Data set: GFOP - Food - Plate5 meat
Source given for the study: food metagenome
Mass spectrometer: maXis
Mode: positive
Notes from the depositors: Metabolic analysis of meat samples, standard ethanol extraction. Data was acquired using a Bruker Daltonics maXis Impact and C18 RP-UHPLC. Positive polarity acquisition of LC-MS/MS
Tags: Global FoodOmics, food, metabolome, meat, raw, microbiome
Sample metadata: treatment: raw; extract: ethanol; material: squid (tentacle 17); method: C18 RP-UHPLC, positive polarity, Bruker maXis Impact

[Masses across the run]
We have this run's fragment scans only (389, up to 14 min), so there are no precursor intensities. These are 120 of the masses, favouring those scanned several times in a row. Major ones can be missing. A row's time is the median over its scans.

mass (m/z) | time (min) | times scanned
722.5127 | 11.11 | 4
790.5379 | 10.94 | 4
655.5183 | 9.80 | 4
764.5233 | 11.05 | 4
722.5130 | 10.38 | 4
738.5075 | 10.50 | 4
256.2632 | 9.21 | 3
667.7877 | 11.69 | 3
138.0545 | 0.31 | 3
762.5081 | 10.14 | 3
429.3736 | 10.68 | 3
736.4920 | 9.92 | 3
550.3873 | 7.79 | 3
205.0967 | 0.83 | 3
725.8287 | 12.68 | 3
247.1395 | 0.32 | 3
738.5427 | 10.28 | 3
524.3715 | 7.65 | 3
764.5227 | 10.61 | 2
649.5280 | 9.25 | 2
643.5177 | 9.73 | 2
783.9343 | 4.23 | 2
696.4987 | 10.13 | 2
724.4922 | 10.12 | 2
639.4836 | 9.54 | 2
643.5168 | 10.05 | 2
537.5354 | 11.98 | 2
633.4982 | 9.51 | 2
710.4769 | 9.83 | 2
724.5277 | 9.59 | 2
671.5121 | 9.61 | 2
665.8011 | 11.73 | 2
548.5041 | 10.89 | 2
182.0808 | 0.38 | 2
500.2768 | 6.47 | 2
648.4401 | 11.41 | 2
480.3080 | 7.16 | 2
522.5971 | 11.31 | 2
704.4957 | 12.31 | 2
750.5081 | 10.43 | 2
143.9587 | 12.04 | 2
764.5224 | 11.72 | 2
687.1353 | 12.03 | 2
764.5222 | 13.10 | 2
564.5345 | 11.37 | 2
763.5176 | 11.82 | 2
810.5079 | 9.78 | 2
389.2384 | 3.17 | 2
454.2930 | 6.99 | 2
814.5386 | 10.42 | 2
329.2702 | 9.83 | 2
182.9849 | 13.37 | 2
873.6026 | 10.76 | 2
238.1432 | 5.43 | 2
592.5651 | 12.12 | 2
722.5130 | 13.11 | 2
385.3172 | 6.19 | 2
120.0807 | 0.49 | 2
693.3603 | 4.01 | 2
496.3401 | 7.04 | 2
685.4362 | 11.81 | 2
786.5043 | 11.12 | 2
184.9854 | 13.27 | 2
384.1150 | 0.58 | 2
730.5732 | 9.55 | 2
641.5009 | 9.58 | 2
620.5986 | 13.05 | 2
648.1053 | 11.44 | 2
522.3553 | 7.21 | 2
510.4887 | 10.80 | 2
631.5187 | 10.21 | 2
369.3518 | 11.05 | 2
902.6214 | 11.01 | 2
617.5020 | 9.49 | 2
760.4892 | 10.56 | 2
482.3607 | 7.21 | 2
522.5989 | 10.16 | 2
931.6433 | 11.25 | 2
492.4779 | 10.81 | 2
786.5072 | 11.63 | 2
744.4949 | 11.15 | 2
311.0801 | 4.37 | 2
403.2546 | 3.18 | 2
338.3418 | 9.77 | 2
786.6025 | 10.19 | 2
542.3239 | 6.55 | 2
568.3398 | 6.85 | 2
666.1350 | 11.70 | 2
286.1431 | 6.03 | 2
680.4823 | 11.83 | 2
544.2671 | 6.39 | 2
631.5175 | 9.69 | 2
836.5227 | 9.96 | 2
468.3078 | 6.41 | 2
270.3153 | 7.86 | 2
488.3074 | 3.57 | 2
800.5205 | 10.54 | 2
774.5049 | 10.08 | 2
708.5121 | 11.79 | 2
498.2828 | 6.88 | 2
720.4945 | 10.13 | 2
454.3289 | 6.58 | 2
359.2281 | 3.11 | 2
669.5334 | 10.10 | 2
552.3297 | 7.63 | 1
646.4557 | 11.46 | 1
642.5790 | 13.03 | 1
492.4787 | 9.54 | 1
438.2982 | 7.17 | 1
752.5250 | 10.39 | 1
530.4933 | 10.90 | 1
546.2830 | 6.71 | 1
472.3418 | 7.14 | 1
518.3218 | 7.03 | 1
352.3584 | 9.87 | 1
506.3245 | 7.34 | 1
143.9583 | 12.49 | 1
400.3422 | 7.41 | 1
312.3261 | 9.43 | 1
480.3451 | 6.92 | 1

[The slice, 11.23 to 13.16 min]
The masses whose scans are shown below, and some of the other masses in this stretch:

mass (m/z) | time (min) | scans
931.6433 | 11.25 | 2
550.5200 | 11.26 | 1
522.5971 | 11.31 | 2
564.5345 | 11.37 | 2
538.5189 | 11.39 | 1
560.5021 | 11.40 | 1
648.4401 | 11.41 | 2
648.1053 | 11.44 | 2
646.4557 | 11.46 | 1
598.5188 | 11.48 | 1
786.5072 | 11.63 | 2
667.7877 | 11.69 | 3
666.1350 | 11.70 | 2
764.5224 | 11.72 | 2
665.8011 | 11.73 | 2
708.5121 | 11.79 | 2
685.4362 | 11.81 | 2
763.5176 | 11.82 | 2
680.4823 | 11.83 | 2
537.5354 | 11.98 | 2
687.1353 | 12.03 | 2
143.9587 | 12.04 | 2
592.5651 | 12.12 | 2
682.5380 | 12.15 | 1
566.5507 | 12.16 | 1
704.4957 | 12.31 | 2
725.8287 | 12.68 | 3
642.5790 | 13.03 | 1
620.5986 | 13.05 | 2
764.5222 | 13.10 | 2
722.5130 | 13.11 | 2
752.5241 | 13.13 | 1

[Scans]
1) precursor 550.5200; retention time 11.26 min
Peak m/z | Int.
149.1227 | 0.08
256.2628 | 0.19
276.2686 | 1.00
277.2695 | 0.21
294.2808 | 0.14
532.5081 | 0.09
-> A weak lead: Cer 35:2;O2, C35H67NO3, [M+H]+.
Annotated peaks:
m/z 256.2628 C16H34NO+
m/z 276.2686 C19H34N+
m/z 532.5081 C35H66NO2+

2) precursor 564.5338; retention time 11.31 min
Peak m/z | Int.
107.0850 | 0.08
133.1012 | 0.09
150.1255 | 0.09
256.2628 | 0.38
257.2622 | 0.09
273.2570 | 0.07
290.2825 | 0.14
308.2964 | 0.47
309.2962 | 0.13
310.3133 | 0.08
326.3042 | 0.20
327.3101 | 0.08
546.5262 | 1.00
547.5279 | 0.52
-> Likely the lipid Cer 36:2;O2 (C36H69NO3, [M+H]+).
Annotated peaks:
m/z 107.0850 C8H11+
m/z 133.1012 C10H13+
m/z 256.2628 C16H34NO+
m/z 273.2570 C20H33+
m/z 326.3042 C20H40NO2+
m/z 546.5262 C36H68NO2+

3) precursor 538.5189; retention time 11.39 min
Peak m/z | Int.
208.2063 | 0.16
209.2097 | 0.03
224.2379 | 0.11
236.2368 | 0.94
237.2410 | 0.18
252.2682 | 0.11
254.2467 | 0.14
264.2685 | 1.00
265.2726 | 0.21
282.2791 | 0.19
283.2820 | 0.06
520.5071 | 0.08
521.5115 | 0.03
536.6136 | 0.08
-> Cer 34:1;O2, C34H67NO3, [M+H]+; ceramide by its class-specific fragments.
Annotated peaks:
m/z 208.2063 C14H26N+
m/z 224.2379 C15H30N+
m/z 236.2368 C16H30N+
m/z 252.2682 C17H34N+
m/z 254.2467 C16H32NO+
m/z 264.2685 C18H34N+
m/z 282.2791 C18H36NO+
m/z 520.5071 C34H66NO2+

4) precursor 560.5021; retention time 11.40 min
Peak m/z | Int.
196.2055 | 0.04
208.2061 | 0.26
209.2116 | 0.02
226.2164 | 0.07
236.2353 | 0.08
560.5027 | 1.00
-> Comes out with scan 3, and together they fit one molecule, C34H67NO3, as [M+H]+ there and [M+Na]+ here. [M+Na]+ of Cer 34:1;O2, C34H67NO3. This ion alone may not settle the call.
Annotated peaks:
m/z 196.2055 C13H26N+
m/z 208.2061 C14H26N+
m/z 226.2164 C14H28NO+
m/z 236.2353 C14H31NNa+
m/z 560.5027 precursor

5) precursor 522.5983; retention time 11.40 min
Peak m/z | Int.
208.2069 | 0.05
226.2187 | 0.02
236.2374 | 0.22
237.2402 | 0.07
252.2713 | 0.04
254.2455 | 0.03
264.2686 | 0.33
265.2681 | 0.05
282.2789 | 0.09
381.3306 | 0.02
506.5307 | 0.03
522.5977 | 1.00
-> Tentative composition C36H76N+.

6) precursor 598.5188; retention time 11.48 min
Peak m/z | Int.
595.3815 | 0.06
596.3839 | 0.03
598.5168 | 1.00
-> Tentative composition C37H69NNaO3+. This ion alone may not settle the call.

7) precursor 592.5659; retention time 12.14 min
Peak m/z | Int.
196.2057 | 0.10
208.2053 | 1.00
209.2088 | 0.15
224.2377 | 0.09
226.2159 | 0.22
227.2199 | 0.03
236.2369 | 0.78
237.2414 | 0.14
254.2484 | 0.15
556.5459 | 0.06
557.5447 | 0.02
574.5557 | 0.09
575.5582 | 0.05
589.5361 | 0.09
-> A weak lead: Cer 38:2;O2, C38H73NO3, [M+H]+.
Annotated peaks:
m/z 196.2057 C13H26N+
m/z 208.2053 C14H26N+
m/z 224.2377 C15H30N+
m/z 226.2159 C14H28NO+
m/z 236.2369 C16H30N+
m/z 254.2484 C16H32NO+
m/z 556.5459 C38H70NO+
m/z 574.5557 C38H72NO2+

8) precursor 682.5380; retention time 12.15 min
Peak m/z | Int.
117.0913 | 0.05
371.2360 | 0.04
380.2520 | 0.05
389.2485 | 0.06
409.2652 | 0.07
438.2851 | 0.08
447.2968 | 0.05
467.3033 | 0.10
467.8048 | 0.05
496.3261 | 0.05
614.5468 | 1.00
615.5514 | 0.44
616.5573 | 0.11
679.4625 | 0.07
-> Reads as inorganic or metal-containing ion.

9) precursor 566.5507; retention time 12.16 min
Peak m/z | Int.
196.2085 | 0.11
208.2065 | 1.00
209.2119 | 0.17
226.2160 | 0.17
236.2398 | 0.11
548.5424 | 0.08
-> A weak lead: Cer 36:1;O2, C36H71NO3, [M+H]+.
Annotated peaks:
m/z 208.2065 C14H26N+
m/z 226.2160 C14H28NO+
m/z 548.5424 C36H70NO2+

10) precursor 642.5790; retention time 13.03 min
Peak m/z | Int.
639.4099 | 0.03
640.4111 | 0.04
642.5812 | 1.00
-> Composition C40H77NNaO3+; not identified further. This ion alone may not settle the call.

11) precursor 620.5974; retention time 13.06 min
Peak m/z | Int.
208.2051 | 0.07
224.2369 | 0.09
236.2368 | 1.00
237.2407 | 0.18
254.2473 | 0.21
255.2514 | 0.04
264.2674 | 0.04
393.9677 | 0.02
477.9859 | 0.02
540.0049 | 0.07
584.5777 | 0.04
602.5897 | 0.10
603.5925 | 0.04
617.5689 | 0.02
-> A weak lead: Cer 40:2;O2, C40H77NO3, [M+H]+.
Annotated peaks:
m/z 208.2051 C14H26N+
m/z 224.2369 C15H30N+
m/z 236.2368 C16H30N+
m/z 254.2473 C16H32NO+
m/z 602.5897 C40H76NO2+

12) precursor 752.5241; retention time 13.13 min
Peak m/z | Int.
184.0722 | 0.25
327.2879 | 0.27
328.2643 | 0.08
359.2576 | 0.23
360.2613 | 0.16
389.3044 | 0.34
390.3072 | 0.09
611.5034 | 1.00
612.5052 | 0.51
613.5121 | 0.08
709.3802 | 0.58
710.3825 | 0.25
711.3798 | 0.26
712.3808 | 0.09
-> Tentative composition C42H75NO8P+. Likely class: Glycerophospholipids.
Annotated peaks:
m/z 327.2879 C20H39O3+
m/z 328.2643 C22H34NO+
m/z 359.2576 C23H35O3+
m/z 389.3044 C25H41O3+
m/z 611.5034 C40H67O4+

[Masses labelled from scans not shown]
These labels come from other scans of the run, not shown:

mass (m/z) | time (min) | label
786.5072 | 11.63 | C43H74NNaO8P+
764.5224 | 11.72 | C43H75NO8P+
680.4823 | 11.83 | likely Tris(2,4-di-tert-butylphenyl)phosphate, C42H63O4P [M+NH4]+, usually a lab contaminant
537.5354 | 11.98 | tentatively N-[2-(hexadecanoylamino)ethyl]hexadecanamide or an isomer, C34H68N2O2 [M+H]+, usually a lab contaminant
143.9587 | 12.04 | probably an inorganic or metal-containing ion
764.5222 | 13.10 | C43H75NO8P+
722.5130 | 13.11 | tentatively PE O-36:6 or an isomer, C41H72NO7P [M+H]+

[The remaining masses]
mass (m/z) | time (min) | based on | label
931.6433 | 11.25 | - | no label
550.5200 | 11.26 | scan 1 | tentatively Cer 35:2;O2, C35H67NO3 [M+H]+
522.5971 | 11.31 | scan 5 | tentatively C36H76N+
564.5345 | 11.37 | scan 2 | likely Cer 36:2;O2, C36H69NO3 [M+H]+
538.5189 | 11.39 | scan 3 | Cer 34:1;O2, C34H67NO3 [M+H]+
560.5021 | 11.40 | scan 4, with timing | probably [M+Na]+ of the molecule that gives 538.5189 (Cer 34:1;O2)
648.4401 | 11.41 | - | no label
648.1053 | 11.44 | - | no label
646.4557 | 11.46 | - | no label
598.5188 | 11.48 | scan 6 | tentatively C37H69NNaO3+
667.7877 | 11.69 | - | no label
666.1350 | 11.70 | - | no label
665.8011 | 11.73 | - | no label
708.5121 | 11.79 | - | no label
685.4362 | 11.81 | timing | probably [M+Na]+ of the molecule that gives 680.4823 (likely Tris(2,4-di-tert-butylphenyl)phosphate), usually a lab contaminant
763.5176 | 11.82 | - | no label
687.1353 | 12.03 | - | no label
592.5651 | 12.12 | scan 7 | tentatively Cer 38:2;O2, C38H73NO3 [M+H]+
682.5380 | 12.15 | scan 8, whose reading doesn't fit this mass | no label
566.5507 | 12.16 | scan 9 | tentatively Cer 36:1;O2, C36H71NO3 [M+H]+
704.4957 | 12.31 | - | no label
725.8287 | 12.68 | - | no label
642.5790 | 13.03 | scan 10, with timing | probably [M+Na]+ of the molecule that gives 620.5986 (tentatively Cer 40:2;O2)
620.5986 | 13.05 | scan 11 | tentatively Cer 40:2;O2, C40H77NO3 [M+H]+
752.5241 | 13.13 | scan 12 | tentatively C42H75NO8P+

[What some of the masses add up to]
- At 11.39 min, 2 masses probably come from one molecule, Cer 34:1;O2 (C34H67NO3): 538.5189 [M+H]+ and 560.5021 [M+Na]+.
- At 11.83 min, 2 masses probably come from one molecule, likely Tris(2,4-di-tert-butylphenyl)phosphate (C42H63O4P), usually a lab contaminant: 680.4823 [M+NH4]+ and 685.4362 [M+Na]+.
- At 13.05 min, 2 masses probably come from one molecule, tentatively Cer 40:2;O2 (C40H77NO3): 620.5986 [M+H]+ and 642.5790 [M+Na]+.